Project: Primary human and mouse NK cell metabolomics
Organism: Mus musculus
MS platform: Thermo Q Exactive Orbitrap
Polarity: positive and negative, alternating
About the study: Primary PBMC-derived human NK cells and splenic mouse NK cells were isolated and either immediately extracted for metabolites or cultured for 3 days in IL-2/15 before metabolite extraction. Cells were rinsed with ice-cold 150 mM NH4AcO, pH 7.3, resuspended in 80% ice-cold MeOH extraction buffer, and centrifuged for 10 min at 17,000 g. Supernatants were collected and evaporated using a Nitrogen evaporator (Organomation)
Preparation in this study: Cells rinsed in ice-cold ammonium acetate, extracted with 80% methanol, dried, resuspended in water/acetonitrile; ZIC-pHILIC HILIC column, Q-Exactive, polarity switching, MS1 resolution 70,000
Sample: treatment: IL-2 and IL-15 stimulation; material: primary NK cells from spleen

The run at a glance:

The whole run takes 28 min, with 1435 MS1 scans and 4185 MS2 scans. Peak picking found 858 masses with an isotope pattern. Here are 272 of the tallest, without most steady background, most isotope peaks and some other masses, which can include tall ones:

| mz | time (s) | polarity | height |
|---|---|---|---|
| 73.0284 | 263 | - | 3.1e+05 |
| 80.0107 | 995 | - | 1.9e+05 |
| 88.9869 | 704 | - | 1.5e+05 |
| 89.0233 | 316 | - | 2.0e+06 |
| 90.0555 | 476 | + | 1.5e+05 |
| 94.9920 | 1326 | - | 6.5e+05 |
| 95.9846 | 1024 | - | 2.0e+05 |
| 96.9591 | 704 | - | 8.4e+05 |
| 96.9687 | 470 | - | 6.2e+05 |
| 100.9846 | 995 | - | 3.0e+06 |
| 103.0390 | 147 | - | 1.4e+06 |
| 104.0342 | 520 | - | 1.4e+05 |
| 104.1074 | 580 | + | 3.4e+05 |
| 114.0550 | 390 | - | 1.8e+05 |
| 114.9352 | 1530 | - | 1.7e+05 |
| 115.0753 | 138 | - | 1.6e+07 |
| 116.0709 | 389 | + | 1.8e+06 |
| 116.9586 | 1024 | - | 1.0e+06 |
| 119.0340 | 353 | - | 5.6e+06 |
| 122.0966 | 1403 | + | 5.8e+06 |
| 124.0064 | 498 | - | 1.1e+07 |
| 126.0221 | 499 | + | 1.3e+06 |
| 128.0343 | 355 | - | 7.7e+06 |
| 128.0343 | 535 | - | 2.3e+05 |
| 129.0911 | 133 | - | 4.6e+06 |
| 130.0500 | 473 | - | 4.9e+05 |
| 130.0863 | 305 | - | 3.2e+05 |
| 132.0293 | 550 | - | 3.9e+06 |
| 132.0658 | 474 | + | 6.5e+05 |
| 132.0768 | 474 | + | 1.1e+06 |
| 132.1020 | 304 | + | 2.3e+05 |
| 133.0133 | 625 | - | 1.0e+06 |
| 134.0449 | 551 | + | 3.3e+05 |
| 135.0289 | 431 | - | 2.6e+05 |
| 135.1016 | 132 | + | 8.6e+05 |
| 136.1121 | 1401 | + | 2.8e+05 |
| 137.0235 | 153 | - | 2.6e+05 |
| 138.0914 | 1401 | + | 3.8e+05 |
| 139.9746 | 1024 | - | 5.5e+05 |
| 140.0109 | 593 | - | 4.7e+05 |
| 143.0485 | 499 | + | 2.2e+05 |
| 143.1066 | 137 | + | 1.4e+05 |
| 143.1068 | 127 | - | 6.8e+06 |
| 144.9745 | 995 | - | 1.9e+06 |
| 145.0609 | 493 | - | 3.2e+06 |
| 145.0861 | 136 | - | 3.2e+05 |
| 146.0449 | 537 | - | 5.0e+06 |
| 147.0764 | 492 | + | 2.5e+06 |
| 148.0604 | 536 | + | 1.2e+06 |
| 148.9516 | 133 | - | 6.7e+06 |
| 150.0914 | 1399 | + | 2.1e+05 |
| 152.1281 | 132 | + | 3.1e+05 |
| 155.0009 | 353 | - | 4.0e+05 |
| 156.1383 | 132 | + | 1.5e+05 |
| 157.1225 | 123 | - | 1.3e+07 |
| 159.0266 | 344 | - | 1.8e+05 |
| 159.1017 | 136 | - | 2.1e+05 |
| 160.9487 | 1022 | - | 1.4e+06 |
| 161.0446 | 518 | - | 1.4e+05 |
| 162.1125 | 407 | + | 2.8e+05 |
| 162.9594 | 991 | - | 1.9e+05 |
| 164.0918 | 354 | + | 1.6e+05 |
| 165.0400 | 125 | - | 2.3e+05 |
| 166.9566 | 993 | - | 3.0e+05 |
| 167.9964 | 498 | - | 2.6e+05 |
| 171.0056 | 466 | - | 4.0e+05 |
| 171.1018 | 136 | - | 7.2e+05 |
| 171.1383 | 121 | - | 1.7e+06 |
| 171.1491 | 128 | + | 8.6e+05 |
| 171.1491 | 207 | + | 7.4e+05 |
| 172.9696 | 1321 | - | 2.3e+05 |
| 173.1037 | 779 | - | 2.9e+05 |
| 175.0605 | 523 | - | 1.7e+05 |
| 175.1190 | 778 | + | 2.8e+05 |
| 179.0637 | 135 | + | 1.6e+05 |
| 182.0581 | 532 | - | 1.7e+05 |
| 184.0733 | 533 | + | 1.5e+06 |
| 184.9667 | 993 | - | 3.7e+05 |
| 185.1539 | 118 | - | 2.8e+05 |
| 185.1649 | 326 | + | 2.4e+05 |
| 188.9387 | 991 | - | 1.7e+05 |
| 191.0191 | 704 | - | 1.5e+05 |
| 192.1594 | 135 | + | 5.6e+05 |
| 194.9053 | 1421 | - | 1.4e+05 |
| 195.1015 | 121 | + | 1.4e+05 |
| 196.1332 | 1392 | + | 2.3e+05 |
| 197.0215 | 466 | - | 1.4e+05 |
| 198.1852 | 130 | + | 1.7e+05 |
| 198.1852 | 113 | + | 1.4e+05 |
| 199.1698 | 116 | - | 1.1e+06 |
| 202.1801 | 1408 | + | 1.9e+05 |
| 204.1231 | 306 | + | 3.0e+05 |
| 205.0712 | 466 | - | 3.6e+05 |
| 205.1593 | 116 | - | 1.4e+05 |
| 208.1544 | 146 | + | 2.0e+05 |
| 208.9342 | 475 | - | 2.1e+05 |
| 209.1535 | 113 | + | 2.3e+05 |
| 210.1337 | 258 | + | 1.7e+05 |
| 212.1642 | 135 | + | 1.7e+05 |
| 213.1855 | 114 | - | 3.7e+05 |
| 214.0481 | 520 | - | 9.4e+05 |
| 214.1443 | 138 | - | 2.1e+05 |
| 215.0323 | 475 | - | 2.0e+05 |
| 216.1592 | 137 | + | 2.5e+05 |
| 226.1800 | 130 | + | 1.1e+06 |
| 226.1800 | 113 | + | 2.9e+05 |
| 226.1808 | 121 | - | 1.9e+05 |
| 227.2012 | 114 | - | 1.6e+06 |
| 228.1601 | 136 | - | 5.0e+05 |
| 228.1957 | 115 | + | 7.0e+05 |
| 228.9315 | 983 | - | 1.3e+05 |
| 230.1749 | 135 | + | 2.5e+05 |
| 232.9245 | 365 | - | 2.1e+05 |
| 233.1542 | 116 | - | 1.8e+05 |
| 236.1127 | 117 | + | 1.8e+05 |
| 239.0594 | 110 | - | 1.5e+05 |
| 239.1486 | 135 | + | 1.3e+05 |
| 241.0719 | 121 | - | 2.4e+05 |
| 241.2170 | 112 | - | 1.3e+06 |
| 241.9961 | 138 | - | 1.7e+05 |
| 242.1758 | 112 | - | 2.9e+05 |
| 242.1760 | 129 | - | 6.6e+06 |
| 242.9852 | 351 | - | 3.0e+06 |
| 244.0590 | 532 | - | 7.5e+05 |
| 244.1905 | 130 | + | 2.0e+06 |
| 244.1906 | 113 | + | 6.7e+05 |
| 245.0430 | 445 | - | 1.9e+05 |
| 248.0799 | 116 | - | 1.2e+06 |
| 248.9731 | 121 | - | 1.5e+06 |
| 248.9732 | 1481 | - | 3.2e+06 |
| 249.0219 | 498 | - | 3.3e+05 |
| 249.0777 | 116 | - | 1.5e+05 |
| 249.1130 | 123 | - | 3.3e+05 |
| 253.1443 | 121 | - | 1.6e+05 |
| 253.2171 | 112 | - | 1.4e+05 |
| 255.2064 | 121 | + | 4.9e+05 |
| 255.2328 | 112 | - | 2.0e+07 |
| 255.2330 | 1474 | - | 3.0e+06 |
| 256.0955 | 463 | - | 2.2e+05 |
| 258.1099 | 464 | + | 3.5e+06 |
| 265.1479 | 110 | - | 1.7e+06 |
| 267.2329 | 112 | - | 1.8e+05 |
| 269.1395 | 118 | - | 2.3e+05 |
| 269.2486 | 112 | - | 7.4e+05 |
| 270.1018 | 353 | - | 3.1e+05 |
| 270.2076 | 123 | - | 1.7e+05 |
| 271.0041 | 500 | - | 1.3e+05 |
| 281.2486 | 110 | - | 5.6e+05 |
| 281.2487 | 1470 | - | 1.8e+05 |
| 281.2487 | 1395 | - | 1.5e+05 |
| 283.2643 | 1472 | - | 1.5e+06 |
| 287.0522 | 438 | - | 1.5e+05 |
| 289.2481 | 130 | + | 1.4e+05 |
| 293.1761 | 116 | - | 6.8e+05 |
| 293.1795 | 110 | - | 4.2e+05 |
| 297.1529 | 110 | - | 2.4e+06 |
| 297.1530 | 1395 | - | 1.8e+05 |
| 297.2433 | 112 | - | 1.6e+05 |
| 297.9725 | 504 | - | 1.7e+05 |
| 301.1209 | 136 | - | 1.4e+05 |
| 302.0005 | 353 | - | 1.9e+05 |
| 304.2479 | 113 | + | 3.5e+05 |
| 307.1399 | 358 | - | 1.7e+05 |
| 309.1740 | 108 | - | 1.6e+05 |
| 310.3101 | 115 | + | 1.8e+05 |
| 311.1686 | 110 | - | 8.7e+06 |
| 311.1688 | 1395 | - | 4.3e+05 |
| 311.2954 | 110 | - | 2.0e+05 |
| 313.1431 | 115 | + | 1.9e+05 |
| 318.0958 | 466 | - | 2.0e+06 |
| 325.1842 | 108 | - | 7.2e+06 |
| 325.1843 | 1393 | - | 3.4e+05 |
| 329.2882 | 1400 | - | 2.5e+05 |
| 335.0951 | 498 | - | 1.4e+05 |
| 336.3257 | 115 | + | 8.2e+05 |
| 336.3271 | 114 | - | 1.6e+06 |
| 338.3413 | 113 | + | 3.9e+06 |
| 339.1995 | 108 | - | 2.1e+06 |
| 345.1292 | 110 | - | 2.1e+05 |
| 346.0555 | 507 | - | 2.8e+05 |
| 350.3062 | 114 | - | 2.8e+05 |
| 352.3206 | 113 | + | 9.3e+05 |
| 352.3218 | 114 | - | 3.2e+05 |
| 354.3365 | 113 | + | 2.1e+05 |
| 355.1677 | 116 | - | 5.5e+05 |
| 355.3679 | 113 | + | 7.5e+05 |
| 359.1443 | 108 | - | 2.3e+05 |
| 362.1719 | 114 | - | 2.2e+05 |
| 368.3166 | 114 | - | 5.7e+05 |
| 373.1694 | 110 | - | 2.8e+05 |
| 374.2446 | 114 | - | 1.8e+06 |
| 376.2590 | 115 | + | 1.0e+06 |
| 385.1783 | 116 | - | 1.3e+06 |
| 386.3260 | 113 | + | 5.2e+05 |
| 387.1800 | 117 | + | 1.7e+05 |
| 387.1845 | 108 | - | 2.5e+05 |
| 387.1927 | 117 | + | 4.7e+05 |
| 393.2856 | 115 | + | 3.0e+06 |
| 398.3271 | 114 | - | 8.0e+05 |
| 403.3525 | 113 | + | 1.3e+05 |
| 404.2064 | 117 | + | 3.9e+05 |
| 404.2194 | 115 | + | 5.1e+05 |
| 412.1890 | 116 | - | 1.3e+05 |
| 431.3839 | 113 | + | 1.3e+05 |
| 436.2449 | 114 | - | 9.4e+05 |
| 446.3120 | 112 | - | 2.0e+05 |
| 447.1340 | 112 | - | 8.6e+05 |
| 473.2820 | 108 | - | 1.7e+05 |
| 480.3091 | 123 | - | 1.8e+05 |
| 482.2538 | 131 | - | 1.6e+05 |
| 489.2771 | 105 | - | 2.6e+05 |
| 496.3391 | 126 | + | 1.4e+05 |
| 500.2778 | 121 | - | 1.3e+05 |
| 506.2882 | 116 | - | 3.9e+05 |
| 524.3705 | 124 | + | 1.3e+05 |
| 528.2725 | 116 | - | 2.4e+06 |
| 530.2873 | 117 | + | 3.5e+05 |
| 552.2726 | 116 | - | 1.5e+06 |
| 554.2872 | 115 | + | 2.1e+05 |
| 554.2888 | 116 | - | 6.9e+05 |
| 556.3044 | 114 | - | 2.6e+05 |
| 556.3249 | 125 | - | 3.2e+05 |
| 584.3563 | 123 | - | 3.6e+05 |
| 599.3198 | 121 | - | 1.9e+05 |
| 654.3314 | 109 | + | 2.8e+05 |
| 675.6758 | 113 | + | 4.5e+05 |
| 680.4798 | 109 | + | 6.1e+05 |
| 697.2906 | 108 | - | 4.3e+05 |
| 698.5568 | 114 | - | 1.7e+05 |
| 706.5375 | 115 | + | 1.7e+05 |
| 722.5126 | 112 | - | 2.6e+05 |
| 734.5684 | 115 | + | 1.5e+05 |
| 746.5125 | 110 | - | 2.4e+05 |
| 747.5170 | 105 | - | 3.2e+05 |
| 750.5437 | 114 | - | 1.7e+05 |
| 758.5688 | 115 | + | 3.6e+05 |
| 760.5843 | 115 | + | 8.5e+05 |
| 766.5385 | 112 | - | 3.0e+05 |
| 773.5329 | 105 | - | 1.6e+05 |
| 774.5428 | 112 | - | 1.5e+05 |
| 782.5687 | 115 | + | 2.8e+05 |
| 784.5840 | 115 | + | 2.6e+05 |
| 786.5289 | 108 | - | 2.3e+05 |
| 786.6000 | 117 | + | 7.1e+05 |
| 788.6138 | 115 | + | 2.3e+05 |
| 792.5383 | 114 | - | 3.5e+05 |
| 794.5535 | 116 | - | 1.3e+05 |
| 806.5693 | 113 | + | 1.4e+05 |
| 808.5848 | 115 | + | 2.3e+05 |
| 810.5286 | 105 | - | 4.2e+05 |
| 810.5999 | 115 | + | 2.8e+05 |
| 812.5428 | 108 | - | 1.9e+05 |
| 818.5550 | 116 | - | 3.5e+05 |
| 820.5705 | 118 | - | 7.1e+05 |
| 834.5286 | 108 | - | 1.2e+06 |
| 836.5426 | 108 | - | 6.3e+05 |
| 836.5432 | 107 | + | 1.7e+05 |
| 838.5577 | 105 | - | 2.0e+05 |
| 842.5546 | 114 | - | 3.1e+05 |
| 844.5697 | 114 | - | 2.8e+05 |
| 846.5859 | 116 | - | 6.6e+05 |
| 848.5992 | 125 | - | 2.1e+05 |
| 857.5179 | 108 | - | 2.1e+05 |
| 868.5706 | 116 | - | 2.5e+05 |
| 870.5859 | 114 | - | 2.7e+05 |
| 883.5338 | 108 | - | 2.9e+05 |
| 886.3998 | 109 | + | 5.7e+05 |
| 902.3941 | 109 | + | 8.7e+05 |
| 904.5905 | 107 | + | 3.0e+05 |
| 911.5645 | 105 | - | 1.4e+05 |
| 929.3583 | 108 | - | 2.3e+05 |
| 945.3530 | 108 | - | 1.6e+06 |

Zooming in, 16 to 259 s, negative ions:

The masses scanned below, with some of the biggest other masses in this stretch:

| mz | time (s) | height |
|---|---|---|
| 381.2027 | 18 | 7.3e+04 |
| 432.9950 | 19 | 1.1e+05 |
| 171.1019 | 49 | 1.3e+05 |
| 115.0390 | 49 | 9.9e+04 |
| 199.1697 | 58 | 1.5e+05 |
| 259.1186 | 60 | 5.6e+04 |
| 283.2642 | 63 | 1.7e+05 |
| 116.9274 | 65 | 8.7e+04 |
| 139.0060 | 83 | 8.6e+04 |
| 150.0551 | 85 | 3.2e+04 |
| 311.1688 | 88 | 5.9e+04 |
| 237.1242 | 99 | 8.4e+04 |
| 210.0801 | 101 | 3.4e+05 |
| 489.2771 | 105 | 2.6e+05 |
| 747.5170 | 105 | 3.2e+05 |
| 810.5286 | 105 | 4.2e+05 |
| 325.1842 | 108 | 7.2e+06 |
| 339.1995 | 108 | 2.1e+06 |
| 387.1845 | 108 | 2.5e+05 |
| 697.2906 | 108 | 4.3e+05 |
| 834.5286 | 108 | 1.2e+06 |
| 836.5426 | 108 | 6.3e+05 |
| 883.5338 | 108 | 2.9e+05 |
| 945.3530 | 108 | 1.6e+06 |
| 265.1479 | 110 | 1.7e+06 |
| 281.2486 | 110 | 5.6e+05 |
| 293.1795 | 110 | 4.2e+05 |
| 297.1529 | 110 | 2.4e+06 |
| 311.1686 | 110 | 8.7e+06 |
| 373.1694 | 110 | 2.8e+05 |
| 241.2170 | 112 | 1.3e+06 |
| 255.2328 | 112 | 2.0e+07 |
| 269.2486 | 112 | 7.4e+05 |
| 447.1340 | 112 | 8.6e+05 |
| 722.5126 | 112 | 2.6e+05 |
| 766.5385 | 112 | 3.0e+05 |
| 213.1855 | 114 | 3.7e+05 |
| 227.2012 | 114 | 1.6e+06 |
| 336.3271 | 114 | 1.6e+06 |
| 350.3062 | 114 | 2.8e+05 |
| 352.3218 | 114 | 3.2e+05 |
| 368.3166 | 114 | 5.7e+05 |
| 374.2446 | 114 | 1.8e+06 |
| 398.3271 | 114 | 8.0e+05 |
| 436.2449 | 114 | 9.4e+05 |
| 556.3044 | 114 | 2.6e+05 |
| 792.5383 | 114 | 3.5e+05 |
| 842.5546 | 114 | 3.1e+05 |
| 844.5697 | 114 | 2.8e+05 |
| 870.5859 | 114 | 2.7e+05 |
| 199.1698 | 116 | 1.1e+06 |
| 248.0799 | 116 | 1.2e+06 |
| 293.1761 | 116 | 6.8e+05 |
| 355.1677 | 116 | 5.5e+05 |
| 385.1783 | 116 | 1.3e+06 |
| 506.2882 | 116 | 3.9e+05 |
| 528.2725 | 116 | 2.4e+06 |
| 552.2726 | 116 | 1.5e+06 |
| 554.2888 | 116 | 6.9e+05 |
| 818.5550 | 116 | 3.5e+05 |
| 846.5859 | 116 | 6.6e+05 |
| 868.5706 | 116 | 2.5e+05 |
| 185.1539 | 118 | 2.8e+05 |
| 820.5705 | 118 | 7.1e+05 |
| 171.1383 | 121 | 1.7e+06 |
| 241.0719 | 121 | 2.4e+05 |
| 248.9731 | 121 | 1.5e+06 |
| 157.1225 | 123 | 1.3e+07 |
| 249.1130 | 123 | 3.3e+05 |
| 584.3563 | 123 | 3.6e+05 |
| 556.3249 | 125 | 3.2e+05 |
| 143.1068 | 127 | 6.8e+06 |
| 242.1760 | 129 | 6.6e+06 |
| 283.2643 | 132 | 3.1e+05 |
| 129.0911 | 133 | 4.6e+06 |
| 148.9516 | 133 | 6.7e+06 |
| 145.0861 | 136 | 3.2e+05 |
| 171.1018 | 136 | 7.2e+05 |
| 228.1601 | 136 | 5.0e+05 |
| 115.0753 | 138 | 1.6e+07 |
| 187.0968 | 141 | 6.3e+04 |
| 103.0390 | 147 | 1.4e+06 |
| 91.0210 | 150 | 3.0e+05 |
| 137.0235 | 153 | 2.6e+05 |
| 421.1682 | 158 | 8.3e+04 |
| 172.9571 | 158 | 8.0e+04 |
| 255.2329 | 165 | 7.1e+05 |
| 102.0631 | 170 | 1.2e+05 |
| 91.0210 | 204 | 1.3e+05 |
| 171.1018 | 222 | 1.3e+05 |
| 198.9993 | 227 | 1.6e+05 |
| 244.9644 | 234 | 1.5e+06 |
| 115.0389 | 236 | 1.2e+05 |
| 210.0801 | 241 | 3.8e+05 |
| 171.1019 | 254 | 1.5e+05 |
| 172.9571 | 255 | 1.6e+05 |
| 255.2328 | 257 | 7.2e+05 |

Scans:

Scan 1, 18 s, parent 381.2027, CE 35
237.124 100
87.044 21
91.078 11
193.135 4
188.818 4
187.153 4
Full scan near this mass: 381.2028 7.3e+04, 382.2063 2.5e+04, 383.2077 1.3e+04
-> By mass alone: 91.078 C4H11O2-, 87.044 C4H7O2-. Tentative formulas, best first: C19H29N2O6- 0.42.

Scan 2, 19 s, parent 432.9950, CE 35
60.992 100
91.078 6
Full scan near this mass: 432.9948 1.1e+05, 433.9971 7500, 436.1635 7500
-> By mass alone: 91.078 C4H11O2-. Tentative formulas, best first: C11H15O14P2- 0.44.

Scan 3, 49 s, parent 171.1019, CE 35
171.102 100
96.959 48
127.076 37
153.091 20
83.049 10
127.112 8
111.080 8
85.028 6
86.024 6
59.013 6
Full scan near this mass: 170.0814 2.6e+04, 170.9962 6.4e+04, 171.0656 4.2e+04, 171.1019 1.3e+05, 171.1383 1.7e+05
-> Tentative composition C9H15O3-. The spectrum may be mixed.
Peaks:
59.013: C2H3O2-
83.049: C5H7O- loss of C4H8O2
85.028: C4H5O2- loss of C5H10O
111.080: C7H11O- loss of C2H4O2
127.076: C7H11O2- loss of C2H4O
127.112: C8H15O- loss of CO2
153.091: C9H13O2- loss of H2O
171.102: C9H15O3- (precursor)

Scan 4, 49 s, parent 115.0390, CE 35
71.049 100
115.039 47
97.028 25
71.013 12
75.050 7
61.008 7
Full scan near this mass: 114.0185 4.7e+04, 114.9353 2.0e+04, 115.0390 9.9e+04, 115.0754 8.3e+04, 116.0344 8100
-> Likely formula C5H8O3 ([M-H]-, ion C5H7O3-). The spectrum may be mixed.
Ranked candidates for C5H8O3 [M-H]-:
5-oxopentanoate, O=CCCCC(=O)O (18%)
Levulinic acid, CC(=O)CCC(=O)O (7%)
4-hydroxypent-2-enoic acid, CC(O)C=CC(=O)O (6%)
2-Methylacetoacetic acid, CC(=O)C(C)C(=O)O (4%)
5-hydroxypent-4-enoic acid, O=C(O)CCC=CO (in silico) (3%)
none of these (62%)
Peaks:
71.013: C3H3O2- loss of C2H4O
71.049: C4H7O- loss of CO2
97.028: C5H5O2- loss of H2O
115.039: C5H7O3- (precursor)

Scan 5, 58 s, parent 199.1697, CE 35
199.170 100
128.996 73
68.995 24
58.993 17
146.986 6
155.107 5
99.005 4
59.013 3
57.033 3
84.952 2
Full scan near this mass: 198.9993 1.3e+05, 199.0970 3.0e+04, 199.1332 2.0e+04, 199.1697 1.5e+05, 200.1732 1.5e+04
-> Tentative composition C12H23O2-. The call may need more than this one scan. Much of the strong signal is not assigned to this ion. The spectrum may be mixed.

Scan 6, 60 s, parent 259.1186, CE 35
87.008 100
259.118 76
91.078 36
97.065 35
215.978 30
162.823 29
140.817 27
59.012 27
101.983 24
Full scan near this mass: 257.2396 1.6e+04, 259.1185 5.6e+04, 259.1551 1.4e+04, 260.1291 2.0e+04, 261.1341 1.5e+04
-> Losses from the precursor: C6H10O5 to 97.065. Tentative formulas, best first: C12H19O6- 0.64. Under C12H19O6-: fragment formulas: 97.065 C6H9O-, 91.078 C4H11O2-, 87.008 C3H3O3-, 59.012 C2H3O2-.

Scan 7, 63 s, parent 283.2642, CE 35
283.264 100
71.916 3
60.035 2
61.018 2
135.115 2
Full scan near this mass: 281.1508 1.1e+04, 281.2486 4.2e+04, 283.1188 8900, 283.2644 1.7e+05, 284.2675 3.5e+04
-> Tentative composition C18H35O2-.

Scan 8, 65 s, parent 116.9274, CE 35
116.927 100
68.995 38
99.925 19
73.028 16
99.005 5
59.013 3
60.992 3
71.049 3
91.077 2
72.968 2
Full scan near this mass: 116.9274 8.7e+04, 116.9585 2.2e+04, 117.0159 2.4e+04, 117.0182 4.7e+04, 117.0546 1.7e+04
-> Not annotated. The spectrum may be mixed.

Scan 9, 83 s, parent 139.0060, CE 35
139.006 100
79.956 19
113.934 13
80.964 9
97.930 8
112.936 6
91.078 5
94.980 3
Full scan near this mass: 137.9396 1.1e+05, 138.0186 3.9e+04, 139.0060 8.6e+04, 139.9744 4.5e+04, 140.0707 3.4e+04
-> Reads as inorganic or metal-containing ion.

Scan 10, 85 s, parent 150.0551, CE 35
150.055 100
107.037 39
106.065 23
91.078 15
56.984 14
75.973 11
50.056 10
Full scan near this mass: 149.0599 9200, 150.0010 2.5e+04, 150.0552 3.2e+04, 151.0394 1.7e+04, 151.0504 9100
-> Tentative composition C8H8NO2-. The spectrum may be mixed.
Peaks:
106.065: C7H8N- loss of CO2
150.055: C8H8NO2- (precursor)

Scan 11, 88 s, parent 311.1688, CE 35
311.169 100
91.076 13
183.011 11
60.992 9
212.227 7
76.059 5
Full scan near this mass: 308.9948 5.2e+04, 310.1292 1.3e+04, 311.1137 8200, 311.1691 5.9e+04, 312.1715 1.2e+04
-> Likely formula C17H28O3S ([M-H]-, ion C17H27O3S-). Likely class: Benzene and substituted derivatives. A better scan would help confirm this.
Ranked candidates for C17H28O3S [M-H]-:
4-undecan-3-ylbenzenesulfonic acid, CCCCCCCCC(CC)c1ccc(S(=O)(=O)O)cc1 (12%)
4-undecan-6-ylbenzenesulfonic acid, CCCCCC(CCCCC)c1ccc(S(=O)(=O)O)cc1 (10%)
C11-LAS, CCCCCCC(CCCC)c1ccc(S(=O)(=O)O)cc1 (6%)
4-undecan-2-ylbenzenesulfonic acid, CCCCCCCCCC(C)c1ccc(S(=O)(=O)O)cc1 (6%)
none of these (66%)
Peaks:
60.992: CHO3-
91.076: C4H11O2-
183.011: C8H7O3S-
311.169: C17H27O3S- (precursor)

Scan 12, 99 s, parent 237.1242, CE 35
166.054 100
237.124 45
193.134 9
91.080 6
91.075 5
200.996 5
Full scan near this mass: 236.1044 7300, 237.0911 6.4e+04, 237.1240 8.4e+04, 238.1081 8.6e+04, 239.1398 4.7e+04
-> Tentative formulas, best first: C12H17N2O3- 0.53. Top candidate: [M-H]- of C12H18N2O3.

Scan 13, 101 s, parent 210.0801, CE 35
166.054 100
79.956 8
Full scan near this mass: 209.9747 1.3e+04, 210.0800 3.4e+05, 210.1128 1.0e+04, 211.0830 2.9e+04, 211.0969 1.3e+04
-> Tentative formulas, best first: C7H16NO4S- 0.55. Top candidate: [M-H]- of C7H17NO4S.

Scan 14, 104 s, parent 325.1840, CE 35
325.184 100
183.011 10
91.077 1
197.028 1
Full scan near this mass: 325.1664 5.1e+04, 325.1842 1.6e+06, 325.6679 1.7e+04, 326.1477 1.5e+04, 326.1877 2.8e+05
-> [M-H]- of C18H30O3S; a weak lead is Dodecylbenzenesulfonic acid, CCCCCCCCCCCCc1ccc(S(=O)(=O)O)cc1 or something close to it.
Ranked candidates for C18H30O3S [M-H]-:
Dodecylbenzenesulfonic acid, CCCCCCCCCCCCc1ccc(S(=O)(=O)O)cc1 (48%)
none of these (52%)
Peaks:
91.077: C4H11O2-
183.011: C8H7O3S-
197.028: C9H9O3S-
325.184: C18H29O3S- (precursor)

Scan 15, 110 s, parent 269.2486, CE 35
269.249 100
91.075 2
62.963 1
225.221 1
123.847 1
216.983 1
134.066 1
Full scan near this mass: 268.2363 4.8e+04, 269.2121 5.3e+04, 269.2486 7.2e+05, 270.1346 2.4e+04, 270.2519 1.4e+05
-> The ion is C17H33O2-. A better scan would help confirm this.

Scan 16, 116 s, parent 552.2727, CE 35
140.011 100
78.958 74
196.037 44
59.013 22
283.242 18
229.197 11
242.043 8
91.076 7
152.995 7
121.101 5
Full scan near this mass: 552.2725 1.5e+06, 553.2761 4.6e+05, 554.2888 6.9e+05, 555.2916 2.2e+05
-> By mass alone: 91.076 C4H11O2-, 59.013 C2H3O2-. Tentative formulas, best first: C28H43NO8P- 0.33.

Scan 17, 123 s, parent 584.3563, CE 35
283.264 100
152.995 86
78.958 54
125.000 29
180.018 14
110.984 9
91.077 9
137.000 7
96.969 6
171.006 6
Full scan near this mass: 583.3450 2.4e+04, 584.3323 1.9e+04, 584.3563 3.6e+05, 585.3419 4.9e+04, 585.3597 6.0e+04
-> Tentative formulas, best first: C27H55NO10P- 0.63. Under C27H55NO10P-: assigned product ions: 283.264 C18H35O2-, 171.006 C3H8O6P-, 152.995 C3H6O5P-, 137.000 C3H6O4P-, 125.000 C2H6O4P-, 110.984 CH4O4P-, 96.969 H2O4P-, 91.077 C4H11O2-, 78.958 O3P-.

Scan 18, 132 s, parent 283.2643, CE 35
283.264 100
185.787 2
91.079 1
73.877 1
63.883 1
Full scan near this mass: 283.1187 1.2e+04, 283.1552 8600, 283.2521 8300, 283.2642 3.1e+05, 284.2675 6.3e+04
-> Tentative composition C18H35O2-.

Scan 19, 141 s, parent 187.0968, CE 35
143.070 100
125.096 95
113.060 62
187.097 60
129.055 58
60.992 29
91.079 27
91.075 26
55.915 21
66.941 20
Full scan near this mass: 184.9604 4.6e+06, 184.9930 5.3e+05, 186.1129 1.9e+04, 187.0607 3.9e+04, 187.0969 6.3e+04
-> Tentative composition C9H15O4-. The spectrum may be mixed.
Peaks:
60.992: CHO3-
113.060: C6H9O2- loss of C3H6O2
125.096: C8H13O- loss of CH2O3
129.055: C6H9O3- loss of C3H6O
143.070: C7H11O3- loss of C2H4O
187.097: C9H15O4- (precursor)

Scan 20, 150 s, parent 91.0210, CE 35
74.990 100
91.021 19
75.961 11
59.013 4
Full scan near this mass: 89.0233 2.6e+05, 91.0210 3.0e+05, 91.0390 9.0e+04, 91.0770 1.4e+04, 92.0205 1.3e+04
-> Tentative formulas, best first: C3H7OS- 0.30.

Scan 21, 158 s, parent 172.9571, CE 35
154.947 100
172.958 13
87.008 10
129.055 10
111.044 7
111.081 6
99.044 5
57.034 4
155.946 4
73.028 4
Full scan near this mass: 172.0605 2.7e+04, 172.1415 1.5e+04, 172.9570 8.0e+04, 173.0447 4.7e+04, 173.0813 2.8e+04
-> Reads as inorganic or metal-containing ion. The spectrum may be mixed.

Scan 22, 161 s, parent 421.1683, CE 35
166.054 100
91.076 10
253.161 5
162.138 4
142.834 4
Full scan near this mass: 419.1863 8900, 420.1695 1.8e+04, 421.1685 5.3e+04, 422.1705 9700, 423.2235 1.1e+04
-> By mass alone: 91.076 C4H11O2-. Tentative formulas, best first: C26H21N4O2- 0.13.

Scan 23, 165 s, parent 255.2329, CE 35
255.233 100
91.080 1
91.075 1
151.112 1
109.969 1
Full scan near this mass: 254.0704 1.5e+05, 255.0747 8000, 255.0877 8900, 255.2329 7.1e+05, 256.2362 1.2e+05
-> Tentative composition C16H31O2-.

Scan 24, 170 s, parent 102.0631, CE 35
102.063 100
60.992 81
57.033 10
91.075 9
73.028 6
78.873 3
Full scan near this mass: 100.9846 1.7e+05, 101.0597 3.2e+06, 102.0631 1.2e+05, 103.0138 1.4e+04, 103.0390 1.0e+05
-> Not annotated.

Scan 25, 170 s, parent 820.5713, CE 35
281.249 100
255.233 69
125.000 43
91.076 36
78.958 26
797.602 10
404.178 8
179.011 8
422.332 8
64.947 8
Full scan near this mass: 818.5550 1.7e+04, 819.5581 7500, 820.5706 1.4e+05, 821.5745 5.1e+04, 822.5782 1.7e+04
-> By mass alone: 91.076 C4H11O2-.

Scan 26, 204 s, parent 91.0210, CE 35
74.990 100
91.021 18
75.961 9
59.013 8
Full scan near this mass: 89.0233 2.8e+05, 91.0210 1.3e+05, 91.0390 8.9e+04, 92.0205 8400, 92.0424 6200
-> Tentative formulas, best first: C3H7OS- 0.11.

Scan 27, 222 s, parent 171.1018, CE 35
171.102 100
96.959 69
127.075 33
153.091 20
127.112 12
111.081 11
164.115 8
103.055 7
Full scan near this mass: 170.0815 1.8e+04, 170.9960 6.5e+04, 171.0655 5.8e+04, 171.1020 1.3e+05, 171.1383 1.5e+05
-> Tentative composition C9H15O3-. The spectrum may be mixed.

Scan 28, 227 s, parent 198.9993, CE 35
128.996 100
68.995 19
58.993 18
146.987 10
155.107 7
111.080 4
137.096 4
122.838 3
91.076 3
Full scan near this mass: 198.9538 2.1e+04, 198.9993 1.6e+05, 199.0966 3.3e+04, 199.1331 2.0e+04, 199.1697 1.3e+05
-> Tentative formulas, best first: C4H8O7P- 0.12. The spectrum may be mixed.

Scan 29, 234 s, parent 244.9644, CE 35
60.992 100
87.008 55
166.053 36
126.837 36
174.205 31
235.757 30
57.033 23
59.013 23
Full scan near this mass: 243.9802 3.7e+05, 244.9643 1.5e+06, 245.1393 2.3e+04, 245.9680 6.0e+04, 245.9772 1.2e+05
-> Unassigned.

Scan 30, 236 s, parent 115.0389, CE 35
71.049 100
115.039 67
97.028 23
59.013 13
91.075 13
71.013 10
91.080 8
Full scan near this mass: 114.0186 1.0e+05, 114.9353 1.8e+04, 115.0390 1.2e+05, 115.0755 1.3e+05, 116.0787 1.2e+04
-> Likely formula C5H8O3 ([M-H]-, ion C5H7O3-). The spectrum may be mixed.
Ranked candidates for C5H8O3 [M-H]-:
5-oxopentanoate, O=CCCCC(=O)O (18%)
Levulinic acid, CC(=O)CCC(=O)O (7%)
4-hydroxypent-2-enoic acid, CC(O)C=CC(=O)O (6%)
2-Methylacetoacetic acid, CC(=O)C(C)C(=O)O (4%)
5-hydroxypent-4-enoic acid, O=C(O)CCC=CO (in silico) (3%)
none of these (62%)
Peaks:
59.013: C2H3O2- loss of C3H4O
71.013: C3H3O2- loss of C2H4O
71.049: C4H7O- loss of CO2
97.028: C5H5O2- loss of H2O
115.039: C5H7O3- (precursor)

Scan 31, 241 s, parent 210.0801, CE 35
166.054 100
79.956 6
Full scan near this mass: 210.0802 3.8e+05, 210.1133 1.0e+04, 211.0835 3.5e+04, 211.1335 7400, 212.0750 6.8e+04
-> Tentative composition C10H12NO4-. Another ion of the same compound would help confirm this. Much of the strong signal is not assigned to this ion.

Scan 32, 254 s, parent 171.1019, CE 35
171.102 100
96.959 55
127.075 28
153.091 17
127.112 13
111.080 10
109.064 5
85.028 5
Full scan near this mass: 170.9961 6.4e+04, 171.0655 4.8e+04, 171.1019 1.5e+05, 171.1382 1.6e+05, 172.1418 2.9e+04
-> Tentative composition C9H15O3-. The spectrum may be mixed.
Peaks:
85.028: C4H5O2- loss of C5H10O
111.080: C7H11O- loss of C2H4O2
127.075: C7H11O2- loss of C2H4O
127.112: C8H15O- loss of CO2
153.091: C9H13O2- loss of H2O
171.102: C9H15O3- (precursor)

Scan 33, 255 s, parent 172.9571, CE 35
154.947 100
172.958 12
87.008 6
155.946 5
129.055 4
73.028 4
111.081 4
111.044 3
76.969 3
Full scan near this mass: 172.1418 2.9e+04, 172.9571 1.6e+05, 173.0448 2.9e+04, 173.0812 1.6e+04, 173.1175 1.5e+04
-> Losses from the precursor: H2O to 154.947. Tentative formulas, best first: C7H3Cl2O- 0.45.

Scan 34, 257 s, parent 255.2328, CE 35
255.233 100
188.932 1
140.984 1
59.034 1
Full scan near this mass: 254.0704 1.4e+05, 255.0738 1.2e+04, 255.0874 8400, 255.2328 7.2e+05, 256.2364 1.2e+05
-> Tentative composition C16H31O2-.

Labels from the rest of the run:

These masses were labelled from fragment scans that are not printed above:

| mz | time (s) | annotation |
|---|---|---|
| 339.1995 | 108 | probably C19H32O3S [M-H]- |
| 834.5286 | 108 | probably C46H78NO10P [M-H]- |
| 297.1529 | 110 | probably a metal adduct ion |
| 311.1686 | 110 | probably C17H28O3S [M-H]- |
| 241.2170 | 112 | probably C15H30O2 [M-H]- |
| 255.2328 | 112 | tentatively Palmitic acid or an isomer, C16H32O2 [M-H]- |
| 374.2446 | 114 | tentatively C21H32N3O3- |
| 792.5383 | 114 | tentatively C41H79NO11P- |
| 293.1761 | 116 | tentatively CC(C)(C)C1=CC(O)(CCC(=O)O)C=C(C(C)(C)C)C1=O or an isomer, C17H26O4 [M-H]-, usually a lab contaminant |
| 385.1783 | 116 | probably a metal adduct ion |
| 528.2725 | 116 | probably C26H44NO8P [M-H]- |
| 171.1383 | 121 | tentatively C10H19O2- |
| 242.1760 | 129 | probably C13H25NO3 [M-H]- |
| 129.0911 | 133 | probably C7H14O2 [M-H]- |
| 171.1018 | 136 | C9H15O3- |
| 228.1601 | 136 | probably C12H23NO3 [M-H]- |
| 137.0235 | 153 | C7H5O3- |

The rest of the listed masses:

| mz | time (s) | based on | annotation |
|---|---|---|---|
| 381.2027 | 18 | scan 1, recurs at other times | unknown (perhaps background, or a peak's tail) |
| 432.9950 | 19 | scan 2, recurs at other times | unknown (perhaps background, or a peak's tail) |
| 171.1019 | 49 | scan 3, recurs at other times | tentatively C9H15O3- (the spectrum may be mixed) (perhaps background, or a peak's tail) |
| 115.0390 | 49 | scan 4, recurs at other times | probably C5H8O3 [M-H]- (the spectrum may be mixed) (perhaps background, or a peak's tail) |
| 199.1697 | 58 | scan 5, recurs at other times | tentatively C12H23O2- (the spectrum may be mixed) (perhaps background, or a peak's tail) |
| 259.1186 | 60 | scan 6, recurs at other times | unknown (perhaps background, or a peak's tail) |
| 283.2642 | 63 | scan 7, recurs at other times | tentatively C18H35O2- (perhaps background, or a peak's tail) |
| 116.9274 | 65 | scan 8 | unknown |
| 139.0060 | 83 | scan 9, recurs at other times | probably an inorganic or metal-containing ion (perhaps background, or a peak's tail) |
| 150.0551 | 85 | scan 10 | tentatively C8H8NO2- (the spectrum may be mixed) |
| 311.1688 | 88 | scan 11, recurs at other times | probably C17H28O3S [M-H]- (perhaps background, or a peak's tail) |
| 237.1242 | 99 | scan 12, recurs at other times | unknown (perhaps background, or a peak's tail) |
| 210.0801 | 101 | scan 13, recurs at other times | unknown (perhaps background, or a peak's tail) |
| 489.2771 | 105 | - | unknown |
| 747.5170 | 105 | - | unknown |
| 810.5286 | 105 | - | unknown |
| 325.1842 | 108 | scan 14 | tentatively Dodecylbenzenesulfonic acid or an isomer, C18H30O3S [M-H]-, usually a lab contaminant |
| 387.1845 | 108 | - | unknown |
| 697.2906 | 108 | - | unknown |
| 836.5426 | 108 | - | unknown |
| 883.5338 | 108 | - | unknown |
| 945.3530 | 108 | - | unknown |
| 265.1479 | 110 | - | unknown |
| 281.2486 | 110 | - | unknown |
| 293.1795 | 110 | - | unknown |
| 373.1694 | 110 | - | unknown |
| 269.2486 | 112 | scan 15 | probably C17H33O2- |
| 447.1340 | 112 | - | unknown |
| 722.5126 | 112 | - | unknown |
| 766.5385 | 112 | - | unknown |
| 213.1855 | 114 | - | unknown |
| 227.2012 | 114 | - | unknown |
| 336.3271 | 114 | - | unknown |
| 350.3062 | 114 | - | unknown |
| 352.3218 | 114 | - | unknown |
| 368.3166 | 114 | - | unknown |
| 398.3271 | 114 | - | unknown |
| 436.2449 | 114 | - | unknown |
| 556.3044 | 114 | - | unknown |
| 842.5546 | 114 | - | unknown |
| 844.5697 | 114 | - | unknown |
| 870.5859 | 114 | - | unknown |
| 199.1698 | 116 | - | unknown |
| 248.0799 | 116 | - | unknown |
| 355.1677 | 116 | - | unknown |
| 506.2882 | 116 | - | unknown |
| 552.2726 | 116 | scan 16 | unknown |
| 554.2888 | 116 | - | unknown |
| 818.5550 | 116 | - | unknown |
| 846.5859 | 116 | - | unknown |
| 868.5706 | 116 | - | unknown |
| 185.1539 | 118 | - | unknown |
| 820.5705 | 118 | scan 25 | unknown |
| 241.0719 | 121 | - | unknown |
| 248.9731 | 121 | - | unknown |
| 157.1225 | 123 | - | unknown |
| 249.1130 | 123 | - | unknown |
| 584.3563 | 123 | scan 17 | unknown |
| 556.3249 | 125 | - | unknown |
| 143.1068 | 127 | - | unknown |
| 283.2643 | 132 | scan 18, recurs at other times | tentatively C18H35O2- (perhaps background, or a peak's tail) |
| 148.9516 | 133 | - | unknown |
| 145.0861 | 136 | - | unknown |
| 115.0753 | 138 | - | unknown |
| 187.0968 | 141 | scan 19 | tentatively C9H15O4- (the spectrum may be mixed) |
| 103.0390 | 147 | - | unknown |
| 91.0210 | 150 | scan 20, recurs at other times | unknown (perhaps background, or a peak's tail) |
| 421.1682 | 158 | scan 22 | unknown |
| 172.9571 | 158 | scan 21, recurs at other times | probably an inorganic or metal-containing ion (perhaps background, or a peak's tail) |
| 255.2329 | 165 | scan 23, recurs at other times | tentatively C16H31O2- (perhaps background, or a peak's tail) |
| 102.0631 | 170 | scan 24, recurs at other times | unknown (perhaps background, or a peak's tail) |
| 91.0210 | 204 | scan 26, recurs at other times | unknown (perhaps background, or a peak's tail) |
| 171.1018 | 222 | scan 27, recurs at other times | tentatively C9H15O3- (the spectrum may be mixed) (perhaps background, or a peak's tail) |
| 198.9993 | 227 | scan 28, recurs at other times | unknown (perhaps background, or a peak's tail) |
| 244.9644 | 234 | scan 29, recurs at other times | unknown (perhaps background, or a peak's tail) |
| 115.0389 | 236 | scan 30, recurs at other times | probably C5H8O3 [M-H]- (the spectrum may be mixed) (perhaps background, or a peak's tail) |
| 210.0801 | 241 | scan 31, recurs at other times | tentatively C10H12NO4- (the spectrum may be mixed) (perhaps background, or a peak's tail) |
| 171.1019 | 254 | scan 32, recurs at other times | tentatively C9H15O3- (the spectrum may be mixed) (perhaps background, or a peak's tail) |
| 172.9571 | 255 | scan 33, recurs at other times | unknown (perhaps background, or a peak's tail) |
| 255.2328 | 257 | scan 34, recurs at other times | tentatively C16H31O2- (perhaps background, or a peak's tail) |